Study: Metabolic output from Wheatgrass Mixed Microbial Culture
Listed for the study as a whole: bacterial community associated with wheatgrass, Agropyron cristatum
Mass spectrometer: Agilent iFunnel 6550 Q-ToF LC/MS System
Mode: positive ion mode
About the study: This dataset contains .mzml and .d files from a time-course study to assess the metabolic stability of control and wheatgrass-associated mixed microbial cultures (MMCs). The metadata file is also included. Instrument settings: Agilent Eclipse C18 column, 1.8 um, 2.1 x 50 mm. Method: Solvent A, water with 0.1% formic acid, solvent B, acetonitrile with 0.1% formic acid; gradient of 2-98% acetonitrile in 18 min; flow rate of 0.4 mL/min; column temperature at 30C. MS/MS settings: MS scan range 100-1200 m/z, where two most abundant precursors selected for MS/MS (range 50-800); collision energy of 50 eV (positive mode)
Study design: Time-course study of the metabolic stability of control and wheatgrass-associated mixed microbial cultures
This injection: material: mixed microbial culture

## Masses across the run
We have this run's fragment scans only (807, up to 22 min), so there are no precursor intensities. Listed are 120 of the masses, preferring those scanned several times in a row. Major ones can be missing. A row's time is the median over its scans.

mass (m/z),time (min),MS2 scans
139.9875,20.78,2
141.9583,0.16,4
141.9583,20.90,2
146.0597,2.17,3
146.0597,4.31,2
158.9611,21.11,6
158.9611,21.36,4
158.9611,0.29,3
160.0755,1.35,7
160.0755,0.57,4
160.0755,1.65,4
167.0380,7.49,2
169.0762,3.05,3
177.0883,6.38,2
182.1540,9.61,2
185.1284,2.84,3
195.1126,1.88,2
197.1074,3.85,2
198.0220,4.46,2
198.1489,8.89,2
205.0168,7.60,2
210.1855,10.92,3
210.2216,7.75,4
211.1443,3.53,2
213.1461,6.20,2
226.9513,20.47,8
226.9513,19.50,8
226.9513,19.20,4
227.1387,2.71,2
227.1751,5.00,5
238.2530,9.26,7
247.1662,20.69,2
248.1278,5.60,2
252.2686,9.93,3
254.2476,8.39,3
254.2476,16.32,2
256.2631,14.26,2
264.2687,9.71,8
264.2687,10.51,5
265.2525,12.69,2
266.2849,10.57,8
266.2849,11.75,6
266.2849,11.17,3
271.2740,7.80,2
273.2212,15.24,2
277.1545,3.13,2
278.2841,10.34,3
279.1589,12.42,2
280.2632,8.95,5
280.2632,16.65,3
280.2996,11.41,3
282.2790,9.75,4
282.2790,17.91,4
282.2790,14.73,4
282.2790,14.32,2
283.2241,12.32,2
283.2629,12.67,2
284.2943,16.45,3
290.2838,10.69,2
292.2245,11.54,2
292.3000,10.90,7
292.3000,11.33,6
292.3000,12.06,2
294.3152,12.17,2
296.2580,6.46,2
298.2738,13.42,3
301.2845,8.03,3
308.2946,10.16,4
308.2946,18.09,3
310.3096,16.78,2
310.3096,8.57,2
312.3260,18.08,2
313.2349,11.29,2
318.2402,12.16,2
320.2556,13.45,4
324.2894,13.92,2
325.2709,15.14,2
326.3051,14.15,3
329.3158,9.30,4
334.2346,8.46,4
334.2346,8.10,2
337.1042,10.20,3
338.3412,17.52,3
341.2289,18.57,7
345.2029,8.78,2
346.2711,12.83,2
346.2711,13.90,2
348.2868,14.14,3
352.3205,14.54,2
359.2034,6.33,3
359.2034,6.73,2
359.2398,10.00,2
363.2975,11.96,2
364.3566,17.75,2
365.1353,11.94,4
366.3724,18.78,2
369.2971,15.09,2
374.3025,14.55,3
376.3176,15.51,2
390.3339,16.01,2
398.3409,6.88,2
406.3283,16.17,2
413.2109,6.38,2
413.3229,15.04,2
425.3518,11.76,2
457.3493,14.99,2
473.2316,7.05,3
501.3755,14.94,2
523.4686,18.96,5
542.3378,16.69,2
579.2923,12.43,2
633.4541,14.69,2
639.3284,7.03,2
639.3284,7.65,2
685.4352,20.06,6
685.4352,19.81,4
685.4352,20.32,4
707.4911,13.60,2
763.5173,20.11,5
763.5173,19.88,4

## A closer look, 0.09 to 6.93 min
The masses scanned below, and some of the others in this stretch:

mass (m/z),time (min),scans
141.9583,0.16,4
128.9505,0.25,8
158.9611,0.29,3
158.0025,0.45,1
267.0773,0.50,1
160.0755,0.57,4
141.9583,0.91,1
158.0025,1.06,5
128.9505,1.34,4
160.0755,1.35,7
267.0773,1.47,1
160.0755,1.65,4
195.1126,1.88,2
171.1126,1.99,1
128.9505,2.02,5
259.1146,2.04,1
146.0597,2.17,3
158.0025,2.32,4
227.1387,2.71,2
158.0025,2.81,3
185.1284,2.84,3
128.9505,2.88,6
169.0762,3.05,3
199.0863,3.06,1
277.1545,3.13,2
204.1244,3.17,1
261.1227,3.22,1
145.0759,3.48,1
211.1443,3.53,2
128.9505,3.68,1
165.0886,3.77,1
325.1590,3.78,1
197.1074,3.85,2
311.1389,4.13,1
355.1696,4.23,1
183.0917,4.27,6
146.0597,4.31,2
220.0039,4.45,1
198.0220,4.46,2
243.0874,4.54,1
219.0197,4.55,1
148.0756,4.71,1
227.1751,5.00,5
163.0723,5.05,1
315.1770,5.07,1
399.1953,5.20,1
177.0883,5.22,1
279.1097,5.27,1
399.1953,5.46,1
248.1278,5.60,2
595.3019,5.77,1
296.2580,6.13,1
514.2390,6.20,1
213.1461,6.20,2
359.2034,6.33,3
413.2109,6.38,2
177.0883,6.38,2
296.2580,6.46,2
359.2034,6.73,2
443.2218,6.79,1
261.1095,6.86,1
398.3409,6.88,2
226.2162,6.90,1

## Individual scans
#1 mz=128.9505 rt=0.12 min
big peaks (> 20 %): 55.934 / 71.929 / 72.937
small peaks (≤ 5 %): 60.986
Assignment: Reads as inorganic or metal-containing ion. Estimated probability 0.80.

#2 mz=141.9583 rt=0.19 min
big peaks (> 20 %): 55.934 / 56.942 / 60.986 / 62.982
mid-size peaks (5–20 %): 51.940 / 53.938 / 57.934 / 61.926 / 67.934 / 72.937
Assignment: Reads as inorganic or metal-containing ion. Estimated probability 0.80.

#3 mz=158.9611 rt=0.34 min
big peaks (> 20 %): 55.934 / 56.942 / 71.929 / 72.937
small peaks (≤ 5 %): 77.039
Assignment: Reads as inorganic or metal-containing ion. Estimated probability 0.80.

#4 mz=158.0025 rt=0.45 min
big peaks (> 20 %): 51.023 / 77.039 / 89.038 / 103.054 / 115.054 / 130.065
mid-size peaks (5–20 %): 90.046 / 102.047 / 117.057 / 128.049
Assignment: Reads as inorganic or metal-containing ion. A better scan would help confirm this. Estimated probability 0.78.

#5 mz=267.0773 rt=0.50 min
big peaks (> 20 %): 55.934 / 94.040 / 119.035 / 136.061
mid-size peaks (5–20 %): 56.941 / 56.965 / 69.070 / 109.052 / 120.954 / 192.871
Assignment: Tentative composition C10H16N2NaO3S+. Estimated probability 0.68.
Annotated peaks: 69.070 C5H9+; 109.052 C6H7NO+•

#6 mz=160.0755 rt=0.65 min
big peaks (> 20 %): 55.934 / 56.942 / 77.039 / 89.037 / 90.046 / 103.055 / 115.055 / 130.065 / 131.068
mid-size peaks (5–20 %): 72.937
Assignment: Losses from the precursor: CH2O to 130.065, CH3NO to 115.055. By mass alone: 130.065 C9H8N+, 115.055 C9H7+, 77.039 C6H5+. Possible markers: 130.065 (indole methylene).

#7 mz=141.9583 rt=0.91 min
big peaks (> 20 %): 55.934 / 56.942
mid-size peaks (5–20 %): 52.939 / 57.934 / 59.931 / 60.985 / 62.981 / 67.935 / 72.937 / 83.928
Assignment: Reads as inorganic or metal-containing ion. Estimated probability 0.80.

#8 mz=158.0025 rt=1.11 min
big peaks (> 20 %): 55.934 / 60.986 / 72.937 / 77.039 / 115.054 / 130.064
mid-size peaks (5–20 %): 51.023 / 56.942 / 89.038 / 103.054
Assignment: Reads as inorganic or metal-containing ion. Estimated probability 0.80.

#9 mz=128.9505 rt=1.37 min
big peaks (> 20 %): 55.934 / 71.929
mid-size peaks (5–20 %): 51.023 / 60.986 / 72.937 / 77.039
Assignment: Reads as inorganic or metal-containing ion. Estimated probability 0.80.

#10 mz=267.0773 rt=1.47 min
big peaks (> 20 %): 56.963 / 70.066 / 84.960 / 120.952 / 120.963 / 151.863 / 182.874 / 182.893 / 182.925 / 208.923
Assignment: By mass alone: 70.066 C4H8N+. Possible markers: 70.066 (proline immonium).

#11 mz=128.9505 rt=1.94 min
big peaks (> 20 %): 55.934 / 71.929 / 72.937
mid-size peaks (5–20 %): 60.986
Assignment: Reads as inorganic or metal-containing ion. Estimated probability 0.80.

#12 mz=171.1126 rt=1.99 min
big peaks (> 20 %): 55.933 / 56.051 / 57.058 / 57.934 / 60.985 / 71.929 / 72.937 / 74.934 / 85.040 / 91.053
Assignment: Tentative composition C8H15N2O2+. Much of the strong signal is not assigned to this ion.

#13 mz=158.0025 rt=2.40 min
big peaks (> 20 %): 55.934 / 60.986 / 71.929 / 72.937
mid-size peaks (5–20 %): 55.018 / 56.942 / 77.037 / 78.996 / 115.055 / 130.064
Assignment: Reads as inorganic or metal-containing ion. Estimated probability 0.80.

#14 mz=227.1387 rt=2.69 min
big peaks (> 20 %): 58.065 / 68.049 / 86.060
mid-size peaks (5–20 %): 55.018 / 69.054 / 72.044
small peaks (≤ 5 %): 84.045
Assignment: [M+H]+ of C11H18N2O3; a weak lead is cyclo(L-Leu-L-4-Hyp), CC(C)CC1NC(=O)C2CC(O)CN2C1=O or something close to it. Estimated probability 0.62. Class: Carboxylic acids and derivatives.
Annotated peaks: 55.018 C3H3O+; 58.065 C3H8N+; 68.049 C4H6N+; 72.044 C3H6NO+; 84.045 C4H6NO+; 86.060 C4H8NO+
Structure candidates for C11H18N2O3 [M+H]+, most likely first: cyclo(L-Leu-L-4-Hyp), CC(C)CC1NC(=O)C2CC(O)CN2C1=O 0.23; CC(C)CC1NC(=O)C2C(O)CCN2C1=O 0.06; CCC(C)C1NC(=O)C2CC(O)CN2C1=O 0.04; CCC(C)C1NC(=O)C2C(O)CCN2C1=O 0.04; none of these 0.63

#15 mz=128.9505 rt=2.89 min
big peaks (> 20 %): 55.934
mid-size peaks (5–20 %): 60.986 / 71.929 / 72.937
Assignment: Reads as inorganic or metal-containing ion. Estimated probability 0.80.

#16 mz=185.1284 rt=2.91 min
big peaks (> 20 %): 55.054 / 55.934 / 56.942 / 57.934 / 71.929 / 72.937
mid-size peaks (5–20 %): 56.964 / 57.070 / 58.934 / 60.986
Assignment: Tentative composition C9H17N2O2+. Much of the strong signal is not assigned to this ion.

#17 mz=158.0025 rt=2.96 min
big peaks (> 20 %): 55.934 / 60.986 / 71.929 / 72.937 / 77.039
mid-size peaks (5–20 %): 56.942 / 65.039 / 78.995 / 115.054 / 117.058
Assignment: Reads as inorganic or metal-containing ion. Estimated probability 0.80.

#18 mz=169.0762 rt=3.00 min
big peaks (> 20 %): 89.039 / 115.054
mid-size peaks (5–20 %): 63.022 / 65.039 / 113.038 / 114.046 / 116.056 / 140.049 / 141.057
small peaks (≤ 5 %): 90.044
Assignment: [M+H]+ of C11H8N2; best candidate, uncertain: Norharman, c1ccc2c(c1)[nH]c1cnccc12. Estimated probability 0.57.
Annotated peaks: 63.022 C5H3+; 65.039 C5H5+; 89.039 C7H5+; 113.038 C9H5+; 114.046 C9H6+•; 115.054 C9H7+; 140.049 C10H6N+
Structure candidates for C11H8N2 [M+H]+, most likely first: Norharman, c1ccc2c(c1)[nH]c1cnccc12 0.57; 5-Carboline, c1ccc2c(c1)[nH]c1ccncc12 0.05; none of these 0.38

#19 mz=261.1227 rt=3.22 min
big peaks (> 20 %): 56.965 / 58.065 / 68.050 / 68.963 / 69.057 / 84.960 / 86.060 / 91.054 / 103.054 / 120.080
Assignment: Ion C14H17N2O3+, likely [M+H]+ of C14H16N2O3; structure open. Estimated probability 0.84.
Annotated peaks: 58.065 C3H8N+; 68.050 C4H6N+; 86.060 C4H8NO+; 91.054 C7H7+; 103.054 C8H7+; 120.080 C8H10N+
Structure candidates for C14H16N2O3 [M+H]+, most likely first: 3S-hydroxylcyclo(S-Pro-S-Phe), O=C1NC(Cc2ccccc2)C(=O)N2C(O)CCC12 0.07; O=C1NC(Cc2ccccc2)C(=O)N2CCC(O)C12 0.06; none of these 0.87

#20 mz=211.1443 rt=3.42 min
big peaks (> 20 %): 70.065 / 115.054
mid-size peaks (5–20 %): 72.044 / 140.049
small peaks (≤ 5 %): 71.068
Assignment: Ion C11H19N2O2+, likely [M+H]+ of C11H18N2O2; structure open. Estimated probability 0.71. Class: Carboxylic acids and derivatives.
Annotated peaks: 70.065 C4H8N+; 72.044 C3H6NO+; 115.054 C9H7+
Structure candidates for C11H18N2O2 [M+H]+, most likely first: Cyclo(proline-leucine), CC(C)CC1NC(=O)C2CCCN2C1=O 0.26; none of these 0.74

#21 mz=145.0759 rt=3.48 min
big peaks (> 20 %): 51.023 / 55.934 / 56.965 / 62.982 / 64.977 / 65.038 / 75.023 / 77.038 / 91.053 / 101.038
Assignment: Ion C9H9N2+, likely [M+H]+ of C9H8N2; structure open.

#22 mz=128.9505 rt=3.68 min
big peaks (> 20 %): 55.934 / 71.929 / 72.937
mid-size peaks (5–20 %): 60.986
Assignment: Reads as inorganic or metal-containing ion. Estimated probability 0.80.

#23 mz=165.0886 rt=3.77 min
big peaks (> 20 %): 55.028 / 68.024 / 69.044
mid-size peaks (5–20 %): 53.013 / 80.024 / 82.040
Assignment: Tentative formulas, best first: C6H9N6+ 0.66. If right, neutral C6H8N6, [M+H]+. Assuming C6H9N6+: assigned ions: 82.040 C3H4N3+, 80.024 C3H2N3+, 69.044 C3H5N2+, 55.028 C2H3N2+, 53.013 C2HN2+.

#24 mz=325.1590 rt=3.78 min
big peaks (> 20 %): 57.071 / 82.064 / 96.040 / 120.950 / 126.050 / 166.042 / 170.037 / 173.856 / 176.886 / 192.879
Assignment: Unassigned.

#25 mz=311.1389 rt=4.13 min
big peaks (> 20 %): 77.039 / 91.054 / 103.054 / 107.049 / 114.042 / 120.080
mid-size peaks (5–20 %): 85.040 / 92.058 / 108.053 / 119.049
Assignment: [M+H]+ of C18H18N2O3; a weak lead is cyclo(L-Tyr-Phe), O=C1NC(Cc2ccc(O)cc2)C(=O)NC1Cc1ccccc1 or something close to it. Estimated probability 0.51. Class: Carboxylic acids and derivatives.
Annotated peaks: 77.039 C6H5+; 85.040 C3H5N2O+; 91.054 C7H7+; 103.054 C8H7+; 107.049 C7H7O+; 119.049 C8H7O+; 120.080 C8H10N+
Structure candidates for C18H18N2O3 [M+H]+, most likely first: cyclo(L-Tyr-Phe), O=C1NC(Cc2ccc(O)cc2)C(=O)NC1Cc1ccccc1 0.33; none of these 0.67

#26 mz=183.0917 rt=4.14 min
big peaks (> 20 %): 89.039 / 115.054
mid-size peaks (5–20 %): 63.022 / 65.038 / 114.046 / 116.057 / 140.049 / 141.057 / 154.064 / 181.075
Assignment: [M+H]+ of C12H10N2, probably Harman, Cc1nccc2c1[nH]c1ccccc12. Estimated probability 0.80.
Annotated peaks: 63.022 C5H3+; 65.038 C5H5+; 89.039 C7H5+; 115.054 C9H7+; 140.049 C10H6N+; 154.064 C11H8N+
Structure candidates for C12H10N2 [M+H]+, most likely first: Harman, Cc1nccc2c1[nH]c1ccccc12 0.80; none of these 0.20

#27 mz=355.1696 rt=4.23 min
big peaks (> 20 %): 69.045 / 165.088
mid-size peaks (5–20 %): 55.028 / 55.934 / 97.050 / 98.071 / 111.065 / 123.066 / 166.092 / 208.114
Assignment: By mass alone: 98.071 C4H8N3+, 69.045 C3H5N2+.

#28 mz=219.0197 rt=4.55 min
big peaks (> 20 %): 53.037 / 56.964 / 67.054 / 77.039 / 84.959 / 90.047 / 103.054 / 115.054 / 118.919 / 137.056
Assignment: By mass alone: 115.054 C9H7+, 103.054 C8H7+, 77.039 C6H5+.

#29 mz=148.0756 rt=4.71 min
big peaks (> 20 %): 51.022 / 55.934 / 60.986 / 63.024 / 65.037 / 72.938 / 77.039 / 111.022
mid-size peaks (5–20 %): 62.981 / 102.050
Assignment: The ion is C9H10NO+. Much of the strong signal is not assigned to this ion.

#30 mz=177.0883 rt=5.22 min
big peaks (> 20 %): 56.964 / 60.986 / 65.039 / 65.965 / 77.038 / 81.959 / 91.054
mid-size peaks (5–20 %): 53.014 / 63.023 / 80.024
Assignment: Tentative composition C7H9N6+. Much of the strong signal is not assigned to this ion.

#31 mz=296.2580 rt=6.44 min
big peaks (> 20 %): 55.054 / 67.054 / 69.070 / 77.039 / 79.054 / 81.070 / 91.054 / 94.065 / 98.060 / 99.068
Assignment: Ion C18H34NO2+, likely [M+H]+ of C18H33NO2; structure open. Estimated probability 0.94.
Annotated peaks: 55.054 C4H7+; 67.054 C5H7+; 69.070 C5H9+; 77.039 C6H5+; 79.054 C6H7+; 81.070 C6H9+; 91.054 C7H7+; 94.065 C6H8N+; 98.060 C5H8NO+

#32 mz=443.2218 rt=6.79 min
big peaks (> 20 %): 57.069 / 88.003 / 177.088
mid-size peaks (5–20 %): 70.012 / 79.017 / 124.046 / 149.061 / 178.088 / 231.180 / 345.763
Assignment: By mass alone: 57.069 C4H9+.

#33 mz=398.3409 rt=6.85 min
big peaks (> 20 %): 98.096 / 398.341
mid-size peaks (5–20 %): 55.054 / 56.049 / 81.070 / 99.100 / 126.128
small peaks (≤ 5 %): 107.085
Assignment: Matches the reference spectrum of Solanidine. Formula C27H43NO, ion [M+H]+, structure CC1CCC2C(C)C3C(CC4C5CC=C6CC(O)CCC6(C)C5CCC43C)N2C1.
Annotated peaks: 55.054 C4H7+; 56.049 C3H6N+; 81.070 C6H9+; 98.096 C6H12N+; 107.085 C8H11+; 126.128 C8H16N+; 398.341 precursor

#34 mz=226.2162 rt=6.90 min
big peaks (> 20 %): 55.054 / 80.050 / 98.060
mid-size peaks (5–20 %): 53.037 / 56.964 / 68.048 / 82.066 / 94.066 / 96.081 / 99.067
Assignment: Tentative composition C14H28NO+. Estimated probability 0.82.
Annotated peaks: 55.054 C4H7+; 68.048 C4H6N+; 80.050 C5H6N+; 82.066 C5H8N+; 96.081 C6H10N+; 98.060 C5H8NO+

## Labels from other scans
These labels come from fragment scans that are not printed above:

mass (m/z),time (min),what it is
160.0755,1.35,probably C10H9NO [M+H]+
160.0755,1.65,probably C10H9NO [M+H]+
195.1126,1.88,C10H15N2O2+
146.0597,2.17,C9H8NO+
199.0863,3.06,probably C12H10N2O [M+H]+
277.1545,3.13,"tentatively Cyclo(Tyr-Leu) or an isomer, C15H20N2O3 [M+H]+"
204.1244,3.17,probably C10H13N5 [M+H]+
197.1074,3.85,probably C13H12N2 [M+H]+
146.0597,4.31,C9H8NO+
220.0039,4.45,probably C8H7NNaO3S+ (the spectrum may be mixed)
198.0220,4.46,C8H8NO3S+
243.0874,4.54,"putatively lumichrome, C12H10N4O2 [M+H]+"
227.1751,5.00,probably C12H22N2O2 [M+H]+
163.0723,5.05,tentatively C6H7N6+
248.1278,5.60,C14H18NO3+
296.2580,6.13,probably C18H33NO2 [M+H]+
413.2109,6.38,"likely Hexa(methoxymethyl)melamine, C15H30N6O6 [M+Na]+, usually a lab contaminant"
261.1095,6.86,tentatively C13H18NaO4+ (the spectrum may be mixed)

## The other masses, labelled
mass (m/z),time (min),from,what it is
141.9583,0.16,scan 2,probably an inorganic or metal-containing ion
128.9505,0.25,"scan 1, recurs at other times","probably an inorganic or metal-containing ion (perhaps background, or a peak's tail)"
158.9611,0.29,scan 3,probably an inorganic or metal-containing ion
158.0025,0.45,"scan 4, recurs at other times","probably an inorganic or metal-containing ion (perhaps background, or a peak's tail)"
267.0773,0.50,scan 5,tentatively C10H16N2NaO3S+
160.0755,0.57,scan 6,unknown
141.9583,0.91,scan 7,probably an inorganic or metal-containing ion
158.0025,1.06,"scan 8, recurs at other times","probably an inorganic or metal-containing ion (perhaps background, or a peak's tail)"
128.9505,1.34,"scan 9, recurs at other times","probably an inorganic or metal-containing ion (perhaps background, or a peak's tail)"
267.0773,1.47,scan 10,unknown
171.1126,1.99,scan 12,tentatively C8H15N2O2+ (the spectrum may be mixed)
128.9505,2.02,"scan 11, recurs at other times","probably an inorganic or metal-containing ion (perhaps background, or a peak's tail)"
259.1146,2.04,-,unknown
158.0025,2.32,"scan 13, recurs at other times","probably an inorganic or metal-containing ion (perhaps background, or a peak's tail)"
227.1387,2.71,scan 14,"tentatively cyclo(L-Leu-L-4-Hyp) or an isomer, C11H18N2O3 [M+H]+"
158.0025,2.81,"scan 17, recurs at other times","probably an inorganic or metal-containing ion (perhaps background, or a peak's tail)"
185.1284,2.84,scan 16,tentatively C9H17N2O2+ (the spectrum may be mixed)
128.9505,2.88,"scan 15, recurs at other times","probably an inorganic or metal-containing ion (perhaps background, or a peak's tail)"
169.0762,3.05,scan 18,"tentatively Norharman, C11H8N2 [M+H]+"
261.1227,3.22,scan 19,probably C14H16N2O3 [M+H]+
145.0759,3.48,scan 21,probably C9H8N2 [M+H]+
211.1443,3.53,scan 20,probably C11H18N2O2 [M+H]+
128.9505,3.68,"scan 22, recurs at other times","probably an inorganic or metal-containing ion (perhaps background, or a peak's tail)"
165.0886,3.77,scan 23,unknown
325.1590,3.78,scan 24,unknown
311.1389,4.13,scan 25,"tentatively cyclo(L-Tyr-Phe) or an isomer, C18H18N2O3 [M+H]+"
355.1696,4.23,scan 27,unknown
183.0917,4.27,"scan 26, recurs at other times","likely Harman, C12H10N2 [M+H]+ (perhaps background, or a peak's tail)"
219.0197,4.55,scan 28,unknown
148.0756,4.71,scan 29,probably C9H10NO+ (the spectrum may be mixed)
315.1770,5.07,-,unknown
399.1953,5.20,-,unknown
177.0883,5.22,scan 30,tentatively C7H9N6+ (the spectrum may be mixed)
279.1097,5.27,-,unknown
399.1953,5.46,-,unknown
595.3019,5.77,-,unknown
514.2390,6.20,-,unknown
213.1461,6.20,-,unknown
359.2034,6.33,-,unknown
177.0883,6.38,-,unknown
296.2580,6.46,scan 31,probably C18H33NO2 [M+H]+
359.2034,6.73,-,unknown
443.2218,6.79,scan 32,unknown
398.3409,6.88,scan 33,"putatively Solanidine, C27H43NO [M+H]+"
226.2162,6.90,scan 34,tentatively C14H28NO+